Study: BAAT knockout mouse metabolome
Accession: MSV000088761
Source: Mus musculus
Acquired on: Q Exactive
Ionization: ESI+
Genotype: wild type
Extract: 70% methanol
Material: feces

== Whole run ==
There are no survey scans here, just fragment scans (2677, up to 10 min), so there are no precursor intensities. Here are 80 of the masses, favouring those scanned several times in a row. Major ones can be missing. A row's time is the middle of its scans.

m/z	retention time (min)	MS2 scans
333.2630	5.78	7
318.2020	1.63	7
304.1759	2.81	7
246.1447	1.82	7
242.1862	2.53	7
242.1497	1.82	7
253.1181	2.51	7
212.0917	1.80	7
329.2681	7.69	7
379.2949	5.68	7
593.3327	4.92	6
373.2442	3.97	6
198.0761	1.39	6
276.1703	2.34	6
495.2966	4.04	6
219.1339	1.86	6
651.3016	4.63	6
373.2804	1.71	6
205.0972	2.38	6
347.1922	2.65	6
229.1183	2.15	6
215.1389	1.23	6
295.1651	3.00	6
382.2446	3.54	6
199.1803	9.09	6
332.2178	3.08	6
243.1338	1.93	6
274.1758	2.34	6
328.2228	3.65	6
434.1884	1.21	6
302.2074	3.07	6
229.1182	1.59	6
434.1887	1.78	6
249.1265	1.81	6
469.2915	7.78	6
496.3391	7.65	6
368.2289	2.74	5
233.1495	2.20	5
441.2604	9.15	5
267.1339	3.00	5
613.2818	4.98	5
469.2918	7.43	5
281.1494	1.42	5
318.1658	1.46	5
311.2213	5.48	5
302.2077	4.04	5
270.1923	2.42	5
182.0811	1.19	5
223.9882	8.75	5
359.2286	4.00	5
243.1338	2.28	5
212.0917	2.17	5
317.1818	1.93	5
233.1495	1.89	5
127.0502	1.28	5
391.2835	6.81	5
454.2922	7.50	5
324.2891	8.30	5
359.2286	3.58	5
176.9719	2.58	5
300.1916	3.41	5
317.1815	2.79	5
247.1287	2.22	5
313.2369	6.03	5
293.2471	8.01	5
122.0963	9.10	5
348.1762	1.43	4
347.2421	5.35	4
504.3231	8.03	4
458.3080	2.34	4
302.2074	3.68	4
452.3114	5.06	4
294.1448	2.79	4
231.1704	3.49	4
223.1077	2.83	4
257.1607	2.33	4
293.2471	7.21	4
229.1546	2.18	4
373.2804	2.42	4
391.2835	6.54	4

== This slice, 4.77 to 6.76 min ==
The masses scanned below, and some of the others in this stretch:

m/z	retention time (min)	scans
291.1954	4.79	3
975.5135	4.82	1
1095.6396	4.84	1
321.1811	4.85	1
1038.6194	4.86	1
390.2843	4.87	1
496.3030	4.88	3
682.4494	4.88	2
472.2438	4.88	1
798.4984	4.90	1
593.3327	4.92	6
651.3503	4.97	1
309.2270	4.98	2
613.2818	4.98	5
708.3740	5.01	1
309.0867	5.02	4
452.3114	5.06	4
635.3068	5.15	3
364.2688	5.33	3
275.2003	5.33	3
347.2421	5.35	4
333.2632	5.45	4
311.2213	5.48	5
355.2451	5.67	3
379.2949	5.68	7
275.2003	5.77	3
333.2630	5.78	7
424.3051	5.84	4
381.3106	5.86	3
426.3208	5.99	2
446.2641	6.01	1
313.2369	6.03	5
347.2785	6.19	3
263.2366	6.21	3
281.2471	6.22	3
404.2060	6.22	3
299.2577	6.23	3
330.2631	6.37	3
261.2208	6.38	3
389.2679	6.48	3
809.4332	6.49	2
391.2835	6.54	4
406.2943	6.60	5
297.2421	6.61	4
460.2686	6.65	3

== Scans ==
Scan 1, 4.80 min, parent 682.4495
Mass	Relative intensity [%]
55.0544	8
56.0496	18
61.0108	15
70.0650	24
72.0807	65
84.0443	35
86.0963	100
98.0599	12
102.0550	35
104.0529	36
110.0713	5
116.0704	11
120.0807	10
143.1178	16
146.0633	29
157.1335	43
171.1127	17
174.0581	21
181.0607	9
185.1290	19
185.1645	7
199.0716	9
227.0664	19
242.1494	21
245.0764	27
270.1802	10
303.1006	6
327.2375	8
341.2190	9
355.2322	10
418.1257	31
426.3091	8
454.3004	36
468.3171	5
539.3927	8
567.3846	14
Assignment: Likely formula C33H59N7O8 ([M+H]+, ion C33H60N7O8+). A better scan would help confirm this. (p = 0.85).
Fragment ions:
- 55.0544 C4H7+
- 56.0496 C3H6N+
- 70.0650 C4H8N+
- 72.0807 C4H10N+
- 84.0443 C4H6NO+
- 86.0963 C5H12N+
- 98.0599 C5H8NO+
- 102.0550 C4H8NO2+
- 110.0713 C5H8N3+
- 116.0704 C5H10NO2+
- 120.0807 C8H10N+
- 143.1178 C7H15N2O+
- 157.1335 C8H17N2O+
- 171.1127 C8H15N2O2+
- 181.0607 C8H9N2O3+
- 185.1290 C9H17N2O2+
- 185.1645 C10H21N2O+
- 242.1494 C11H20N3O3+
- 245.0764 C9H13N2O6+
- 270.1802 C13H24N3O3+
- 303.1006 C20H15O3+
- 341.2190 C16H29N4O4+
- 355.2322 C16H35O8+
- 454.3004 C22H40N5O5+
- 468.3171 C23H42N5O5+
- 567.3846 C28H51N6O6+

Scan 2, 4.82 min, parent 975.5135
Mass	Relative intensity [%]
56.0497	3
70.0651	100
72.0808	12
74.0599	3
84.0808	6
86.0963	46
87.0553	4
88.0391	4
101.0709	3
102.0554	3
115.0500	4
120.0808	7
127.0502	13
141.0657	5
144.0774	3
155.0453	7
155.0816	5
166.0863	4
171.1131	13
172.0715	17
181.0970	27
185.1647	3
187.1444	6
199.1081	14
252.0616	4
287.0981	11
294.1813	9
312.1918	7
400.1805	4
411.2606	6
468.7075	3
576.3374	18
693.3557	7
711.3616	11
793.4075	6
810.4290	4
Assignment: Tentative composition C45H71N10O14+. (p = 0.53).
Fragment ions:
- 70.0651 C4H8N+
- 72.0808 C4H10N+
- 84.0808 C5H10N+
- 86.0963 C5H12N+
- 87.0553 C3H7N2O+
- 88.0391 C3H6NO2+
- 120.0808 C8H10N+
- 127.0502 C5H7N2O2+
- 141.0657 C6H9N2O2+
- 155.0453 C6H7N2O3+
- 155.0816 C7H11N2O2+
- 171.1131 C8H15N2O2+
- 172.0715 C6H10N3O3+
- 181.0970 C9H13N2O2+
- 187.1444 C9H19N2O2+
- 199.1081 C9H15N2O3+
- 294.1813 C15H24N3O3+
- 793.4075 C36H57N8O12+

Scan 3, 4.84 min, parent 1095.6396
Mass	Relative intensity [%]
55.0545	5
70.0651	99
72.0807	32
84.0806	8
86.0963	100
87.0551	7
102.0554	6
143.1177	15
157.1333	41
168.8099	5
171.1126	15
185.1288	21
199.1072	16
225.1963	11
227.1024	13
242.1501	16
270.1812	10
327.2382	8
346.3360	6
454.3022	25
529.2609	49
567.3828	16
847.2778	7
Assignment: Likely formula C50H86N12O15 ([M+H]+, ion C50H87N12O15+). (p = 0.73).
Fragment ions:
- 55.0545 C4H7+
- 70.0651 C4H8N+
- 72.0807 C4H10N+
- 84.0806 C5H10N+
- 86.0963 C5H12N+
- 87.0551 C3H7N2O+
- 102.0554 C4H8NO2+
- 143.1177 C7H15N2O+
- 157.1333 C8H17N2O+
- 171.1126 C8H15N2O2+
- 185.1288 C9H17N2O2+
- 199.1072 C9H15N2O3+
- 225.1963 C13H25N2O+
- 227.1024 C10H15N2O4+
- 242.1501 C11H20N3O3+
- 270.1812 C13H24N3O3+
- 327.2382 C16H31N4O3+

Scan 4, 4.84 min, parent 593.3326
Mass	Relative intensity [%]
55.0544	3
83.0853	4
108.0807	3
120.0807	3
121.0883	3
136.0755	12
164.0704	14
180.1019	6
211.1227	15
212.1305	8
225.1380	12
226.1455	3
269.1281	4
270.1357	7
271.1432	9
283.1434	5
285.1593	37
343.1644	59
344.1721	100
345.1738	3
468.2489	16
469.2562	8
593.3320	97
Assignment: Likely formula C33H44N4O6 ([M+H]+, ion C33H45N4O6+). (p = 0.74).
Ranked candidates for C33H44N4O6 [M+H]+:
- CCC1=C(C)C(CC2=NC(=Cc3[nH]c(CC4NC(=O)C(C)C4CC)c(C)c3CCC(=O)O)C(CCC(=O)O)=C2C)NC1=O (in silico), p=17%
- none of these, p=83%
Fragment ions:
- 136.0755 C8H10NO+
- 164.0704 C9H10NO2+
- 180.1019 C10H14NO2+
- 211.1227 C14H15N2+
- 225.1380 C15H17N2+
- 269.1281 C16H17N2O2+
- 271.1432 C16H19N2O2+
- 283.1434 C17H19N2O2+
- 285.1593 C17H21N2O2+
- 343.1644 C19H23N2O4+
- 344.1721 C19H24N2O4+•
- 468.2489 C26H34N3O5+
- 593.3320 precursor

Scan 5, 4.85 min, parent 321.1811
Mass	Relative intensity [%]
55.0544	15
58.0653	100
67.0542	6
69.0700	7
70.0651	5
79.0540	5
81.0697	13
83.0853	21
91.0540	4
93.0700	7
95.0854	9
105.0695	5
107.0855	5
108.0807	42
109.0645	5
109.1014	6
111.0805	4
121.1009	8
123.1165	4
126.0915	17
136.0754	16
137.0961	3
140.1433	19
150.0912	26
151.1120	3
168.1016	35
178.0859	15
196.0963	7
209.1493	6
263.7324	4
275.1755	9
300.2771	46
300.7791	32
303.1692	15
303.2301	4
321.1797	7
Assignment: Likely formula C17H24N2O4 ([M+H]+, ion C17H25N2O4+). A better scan would help confirm this. (p = 0.75).
Fragment ions:
- 55.0544 C4H7+
- 58.0653 C3H8N+
- 67.0542 C5H7+
- 69.0700 C5H9+
- 70.0651 C4H8N+
- 79.0540 C6H7+
- 81.0697 C6H9+
- 83.0853 C6H11+
- 91.0540 C7H7+
- 93.0700 C7H9+
- 95.0854 C7H11+
- 105.0695 C8H9+
- 107.0855 C8H11+
- 108.0807 C7H10N+
- 109.0645 C7H9O+
- 109.1014 C8H13+
- 111.0805 C7H11O+
- 121.1009 C9H13+
- 126.0915 C7H12NO+
- 136.0754 C8H10NO+
- 140.1433 C9H18N+
- 150.0912 C9H12NO+
- 168.1016 C9H14NO2+
- 178.0859 C10H12NO2+
- 196.0963 C10H14NO3+
- 275.1755 C16H23N2O2+
- 303.1692 C17H23N2O3+
- 321.1797 precursor

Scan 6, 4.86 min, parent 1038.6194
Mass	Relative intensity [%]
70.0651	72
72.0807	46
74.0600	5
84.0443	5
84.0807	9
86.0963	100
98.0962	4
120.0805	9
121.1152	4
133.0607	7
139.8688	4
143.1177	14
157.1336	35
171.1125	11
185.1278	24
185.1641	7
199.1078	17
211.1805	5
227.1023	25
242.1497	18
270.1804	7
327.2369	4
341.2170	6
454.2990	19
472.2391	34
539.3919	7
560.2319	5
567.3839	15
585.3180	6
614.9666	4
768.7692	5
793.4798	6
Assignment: Small ions: 171.1125 C8H15N2O2+, 157.1336 C8H17N2O+, 143.1177 C7H15N2O+, 120.0805 C8H10N+, 86.0963 C5H12N+, 84.0807 C5H10N+, 84.0443 C4H6NO+, 72.0807 C4H10N+, 70.0651 C4H8N+. No confident formula. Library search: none.

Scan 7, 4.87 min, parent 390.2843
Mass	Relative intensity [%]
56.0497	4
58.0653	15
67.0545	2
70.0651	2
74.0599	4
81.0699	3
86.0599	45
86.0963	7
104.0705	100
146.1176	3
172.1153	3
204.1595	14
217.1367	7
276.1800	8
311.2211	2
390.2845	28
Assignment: Tentative composition C20H40NO6+. A better scan would help confirm this. (p = 0.72).
Fragment ions:
- 58.0653 C3H8N+
- 86.0599 C4H8NO+
- 86.0963 C5H12N+
- 104.0705 C4H10NO2+
- 204.1595 C10H22NO3+
- 276.1800 C13H26NO5+
- 390.2845 precursor

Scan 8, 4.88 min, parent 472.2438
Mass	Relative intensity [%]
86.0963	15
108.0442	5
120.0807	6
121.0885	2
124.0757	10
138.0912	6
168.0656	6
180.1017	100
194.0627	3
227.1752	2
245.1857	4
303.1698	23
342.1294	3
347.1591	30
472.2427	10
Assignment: Tentative composition C25H34N3O6+. Another ion of the same compound would help confirm this. (p = 0.75).
Fragment ions:
- 86.0963 C5H12N+
- 108.0442 C6H6NO+
- 120.0807 C8H10N+
- 124.0757 C7H10NO+
- 138.0912 C8H12NO+
- 168.0656 C8H10NO3+
- 180.1017 C10H14NO2+
- 303.1698 C17H23N2O3+
- 347.1591 C18H23N2O5+
- 472.2427 precursor

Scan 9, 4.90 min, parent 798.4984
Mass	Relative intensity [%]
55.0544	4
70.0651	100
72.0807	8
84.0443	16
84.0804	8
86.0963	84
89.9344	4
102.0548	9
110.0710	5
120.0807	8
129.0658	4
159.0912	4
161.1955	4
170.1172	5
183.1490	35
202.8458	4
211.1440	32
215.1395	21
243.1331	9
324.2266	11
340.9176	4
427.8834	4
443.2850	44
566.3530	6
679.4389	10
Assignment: Small ions: 120.0807 C8H10N+, 110.0710 C5H8N3+, 102.0548 C4H8NO2+, 86.0963 C5H12N+, 84.0804 C5H10N+, 84.0443 C4H6NO+, 72.0807 C4H10N+, 70.0651 C4H8N+. No confident formula. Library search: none.

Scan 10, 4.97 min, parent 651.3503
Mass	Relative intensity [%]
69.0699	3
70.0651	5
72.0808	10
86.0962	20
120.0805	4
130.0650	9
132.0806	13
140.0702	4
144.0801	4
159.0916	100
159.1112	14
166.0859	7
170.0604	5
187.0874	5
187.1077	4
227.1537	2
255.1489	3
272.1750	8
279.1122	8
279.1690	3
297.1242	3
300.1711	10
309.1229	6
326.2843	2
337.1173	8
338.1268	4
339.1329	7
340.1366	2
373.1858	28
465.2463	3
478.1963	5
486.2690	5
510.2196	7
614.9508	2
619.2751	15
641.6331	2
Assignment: Tentative composition C34H47N6O7+. (p = 0.54).
Fragment ions:
- 70.0651 C4H8N+
- 72.0808 C4H10N+
- 86.0962 C5H12N+
- 120.0805 C8H10N+
- 130.0650 C9H8N+
- 132.0806 C9H10N+
- 159.0916 C10H11N2+
- 166.0859 C9H12NO2+
- 170.0604 C11H8NO+
- 187.0874 C11H11N2O+
- 272.1750 C16H22N3O+
- 279.1122 C17H15N2O2+
- 300.1711 C17H22N3O2+
- 309.1229 C18H17N2O3+
- 337.1173 C19H17N2O4+
- 339.1329 C19H19N2O4+
- 373.1858 C19H25N4O4+
- 478.1963 C26H28N3O6+
- 486.2690 C25H36N5O5+

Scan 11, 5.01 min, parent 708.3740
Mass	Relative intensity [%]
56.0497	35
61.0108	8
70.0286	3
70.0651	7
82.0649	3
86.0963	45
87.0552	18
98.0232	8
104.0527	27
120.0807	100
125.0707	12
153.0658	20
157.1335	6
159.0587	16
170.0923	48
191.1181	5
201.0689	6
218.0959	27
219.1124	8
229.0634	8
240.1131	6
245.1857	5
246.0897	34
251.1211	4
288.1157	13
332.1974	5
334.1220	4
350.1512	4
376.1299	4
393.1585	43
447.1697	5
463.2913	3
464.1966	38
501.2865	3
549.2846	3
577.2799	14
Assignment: Small ions: 170.0923 C7H12N3O2+, 157.1335 C8H17N2O+, 153.0658 C7H9N2O2+, 125.0707 C6H9N2O+, 120.0807 C8H10N+, 98.0232 C4H4NO2+, 87.0552 C3H7N2O+, 86.0963 C5H12N+, 70.0651 C4H8N+, 56.0497 C3H6N+. No confident formula. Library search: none.

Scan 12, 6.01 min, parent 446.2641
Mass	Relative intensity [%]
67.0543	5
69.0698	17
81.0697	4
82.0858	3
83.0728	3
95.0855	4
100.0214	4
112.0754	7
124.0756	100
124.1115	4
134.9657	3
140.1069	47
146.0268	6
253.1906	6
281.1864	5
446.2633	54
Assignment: Candidate ion formulas, none certain: C24H36N3O5+ 0.67. The first would be C24H35N3O5 as [M+H]+. Under C24H36N3O5+: assigned product ions: 281.1864 C15H25N2O3+, 253.1906 C14H25N2O2+, 140.1069 C8H14NO+, 124.0756 C7H10NO+, 112.0754 C6H10NO+, 95.0855 C7H11+, 81.0697 C6H9+, 69.0698 C5H9+, 67.0543 C5H7+. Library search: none.

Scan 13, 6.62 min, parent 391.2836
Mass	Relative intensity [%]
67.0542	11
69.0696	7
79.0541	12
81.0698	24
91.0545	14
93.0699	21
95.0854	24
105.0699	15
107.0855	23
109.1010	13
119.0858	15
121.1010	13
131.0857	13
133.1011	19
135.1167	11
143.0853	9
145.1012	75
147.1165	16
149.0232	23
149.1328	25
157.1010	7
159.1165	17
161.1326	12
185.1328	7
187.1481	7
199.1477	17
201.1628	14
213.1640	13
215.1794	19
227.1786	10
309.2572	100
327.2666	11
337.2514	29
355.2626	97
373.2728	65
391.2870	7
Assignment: [M+H]+ of 12-Ketolithocholic acid (C24H38O4); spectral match. CC(CCC(=O)O)C1CCC2C3CCC4CC(O)CCC4(C)C3CC(=O)C12C. (Lipids and lipid-like molecules / Steroids and steroid derivatives).
Fragment ions:
- 79.0541 C6H7+
- 81.0698 C6H9+
- 91.0545 C7H7+
- 93.0699 C7H9+
- 95.0854 C7H11+
- 105.0699 C8H9+
- 107.0855 C8H11+
- 109.1010 C8H13+
- 119.0858 C9H11+
- 121.1010 C9H13+
- 131.0857 C10H11+
- 133.1011 C10H13+
- 135.1167 C10H15+
- 143.0853 C11H11+
- 145.1012 C11H13+
- 147.1165 C11H15+
- 149.1328 C11H17+
- 157.1010 C12H13+
- 159.1165 C12H15+
- 161.1326 C12H17+
- 185.1328 C14H17+
- 187.1481 C14H19+
- 199.1477 C15H19+
- 201.1628 C15H21+
- 213.1640 C16H21+
- 215.1794 C16H23+
- 227.1786 C17H23+
- 309.2572 C23H33+
- 337.2514 C24H33O+
- 355.2626 C24H35O2+
- 373.2728 C24H37O3+
- 391.2870 precursor

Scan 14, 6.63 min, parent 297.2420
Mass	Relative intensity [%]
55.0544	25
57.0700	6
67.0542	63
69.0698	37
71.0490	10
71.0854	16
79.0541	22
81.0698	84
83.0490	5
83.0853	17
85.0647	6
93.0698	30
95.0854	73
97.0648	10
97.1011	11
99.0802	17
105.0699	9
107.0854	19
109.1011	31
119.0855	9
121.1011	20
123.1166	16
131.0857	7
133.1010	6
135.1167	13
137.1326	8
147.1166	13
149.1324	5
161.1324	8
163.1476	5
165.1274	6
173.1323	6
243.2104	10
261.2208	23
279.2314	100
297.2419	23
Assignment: The ion is C18H33O3+. (p = 1.00).
Fragment ions:
- 55.0544 C4H7+
- 57.0700 C4H9+
- 67.0542 C5H7+
- 69.0698 C5H9+
- 71.0490 C4H7O+
- 71.0854 C5H11+
- 79.0541 C6H7+
- 81.0698 C6H9+
- 83.0490 C5H7O+
- 83.0853 C6H11+
- 85.0647 C5H9O+
- 93.0698 C7H9+
- 95.0854 C7H11+
- 97.0648 C6H9O+
- 97.1011 C7H13+
- 99.0802 C6H11O+
- 105.0699 C8H9+
- 107.0854 C8H11+
- 109.1011 C8H13+
- 119.0855 C9H11+
- 121.1011 C9H13+
- 123.1166 C9H15+
- 131.0857 C10H11+
- 133.1010 C10H13+
- 135.1167 C10H15+
- 137.1326 C10H17+
- 147.1166 C11H15+
- 149.1324 C11H17+
- 161.1324 C12H17+
- 163.1476 C12H19+
- 165.1274 C11H17O+
- 243.2104 C18H27+
- 261.2208 C18H29O+
- 279.2314 C18H31O2+
- 297.2419 precursor

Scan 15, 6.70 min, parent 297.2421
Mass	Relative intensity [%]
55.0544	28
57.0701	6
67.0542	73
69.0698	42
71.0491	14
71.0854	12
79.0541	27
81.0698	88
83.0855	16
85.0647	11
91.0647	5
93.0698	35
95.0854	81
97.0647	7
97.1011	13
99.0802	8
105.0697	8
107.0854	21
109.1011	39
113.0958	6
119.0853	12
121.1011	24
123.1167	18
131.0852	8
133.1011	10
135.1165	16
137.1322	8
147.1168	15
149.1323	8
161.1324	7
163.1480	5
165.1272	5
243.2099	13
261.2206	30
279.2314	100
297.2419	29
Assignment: The ion is C18H33O3+. (p = 1.00).
Fragment ions:
- 55.0544 C4H7+
- 57.0701 C4H9+
- 67.0542 C5H7+
- 69.0698 C5H9+
- 71.0491 C4H7O+
- 71.0854 C5H11+
- 79.0541 C6H7+
- 81.0698 C6H9+
- 83.0855 C6H11+
- 85.0647 C5H9O+
- 93.0698 C7H9+
- 95.0854 C7H11+
- 97.0647 C6H9O+
- 97.1011 C7H13+
- 99.0802 C6H11O+
- 105.0697 C8H9+
- 107.0854 C8H11+
- 109.1011 C8H13+
- 113.0958 C7H13O+
- 119.0853 C9H11+
- 121.1011 C9H13+
- 123.1167 C9H15+
- 131.0852 C10H11+
- 133.1011 C10H13+
- 135.1165 C10H15+
- 137.1322 C10H17+
- 147.1168 C11H15+
- 149.1323 C11H17+
- 161.1324 C12H17+
- 163.1480 C12H19+
- 165.1272 C11H17O+
- 243.2099 C18H27+
- 261.2206 C18H29O+
- 279.2314 C18H31O2+
- 297.2419 precursor

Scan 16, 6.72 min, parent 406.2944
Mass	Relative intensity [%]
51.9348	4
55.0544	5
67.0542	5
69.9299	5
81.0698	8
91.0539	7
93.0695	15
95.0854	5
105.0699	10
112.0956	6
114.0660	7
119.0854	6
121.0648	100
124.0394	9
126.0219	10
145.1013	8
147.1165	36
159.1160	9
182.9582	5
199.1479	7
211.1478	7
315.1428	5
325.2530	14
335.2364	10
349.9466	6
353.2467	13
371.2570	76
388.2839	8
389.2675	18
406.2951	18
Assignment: The ion is C24H40NO4+. (p = 1.00). Likely class: Steroids and steroid derivatives.
Fragment ions:
- 55.0544 C4H7+
- 67.0542 C5H7+
- 81.0698 C6H9+
- 91.0539 C7H7+
- 93.0695 C7H9+
- 95.0854 C7H11+
- 105.0699 C8H9+
- 119.0854 C9H11+
- 121.0648 C8H9O+
- 145.1013 C11H13+
- 147.1165 C11H15+
- 159.1160 C12H15+
- 199.1479 C15H19+
- 211.1478 C16H19+
- 325.2530 C23H33O+
- 335.2364 C24H31O+
- 353.2467 C24H33O2+
- 371.2570 C24H35O3+
- 388.2839 C24H38NO3+
- 389.2675 C24H37O4+
- 406.2951 precursor

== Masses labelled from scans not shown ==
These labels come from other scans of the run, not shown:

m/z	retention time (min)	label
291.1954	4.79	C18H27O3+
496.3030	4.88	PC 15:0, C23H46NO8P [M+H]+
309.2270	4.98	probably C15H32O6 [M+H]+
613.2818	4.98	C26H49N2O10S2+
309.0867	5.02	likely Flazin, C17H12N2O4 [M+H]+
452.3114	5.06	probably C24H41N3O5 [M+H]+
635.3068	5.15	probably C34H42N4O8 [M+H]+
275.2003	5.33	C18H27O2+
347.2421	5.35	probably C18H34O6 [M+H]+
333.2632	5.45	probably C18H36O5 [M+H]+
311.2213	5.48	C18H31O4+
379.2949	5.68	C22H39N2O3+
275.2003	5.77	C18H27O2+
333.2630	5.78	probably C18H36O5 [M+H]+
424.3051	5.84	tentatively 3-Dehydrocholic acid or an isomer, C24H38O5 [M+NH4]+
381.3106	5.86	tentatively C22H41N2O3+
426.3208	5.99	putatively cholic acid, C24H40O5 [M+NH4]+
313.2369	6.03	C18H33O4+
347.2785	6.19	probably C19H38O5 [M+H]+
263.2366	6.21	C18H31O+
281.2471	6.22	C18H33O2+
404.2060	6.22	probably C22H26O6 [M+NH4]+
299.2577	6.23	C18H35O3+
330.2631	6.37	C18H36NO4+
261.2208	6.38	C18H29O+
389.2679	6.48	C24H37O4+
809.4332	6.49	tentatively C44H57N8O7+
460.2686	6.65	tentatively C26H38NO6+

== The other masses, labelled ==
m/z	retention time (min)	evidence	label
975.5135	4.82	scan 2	tentatively C45H71N10O14+
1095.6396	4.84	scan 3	probably C50H86N12O15 [M+H]+
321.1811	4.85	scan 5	probably C17H24N2O4 [M+H]+
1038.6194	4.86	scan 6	unknown
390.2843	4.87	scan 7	tentatively C20H40NO6+
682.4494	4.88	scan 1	probably C33H59N7O8 [M+H]+
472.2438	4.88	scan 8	tentatively C25H34N3O6+
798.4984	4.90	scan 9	unknown
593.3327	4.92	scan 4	probably C33H44N4O6 [M+H]+
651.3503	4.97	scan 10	tentatively C34H47N6O7+
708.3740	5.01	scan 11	unknown
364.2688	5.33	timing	probably [M+NH4]+ of the molecule that gives 347.2421 (C18H34O6)
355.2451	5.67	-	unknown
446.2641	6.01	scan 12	unknown
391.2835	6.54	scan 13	putatively 12-Ketolithocholic acid, C24H38O4 [M+H]+
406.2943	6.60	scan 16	C24H40NO4+
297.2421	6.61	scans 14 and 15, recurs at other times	C18H33O3+ (perhaps background, or a peak's tail)

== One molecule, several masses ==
- At 5.35 min, 2 masses probably come from one molecule, C18H34O6: 347.2421 [M+H]+ and 364.2688 [M+NH4]+.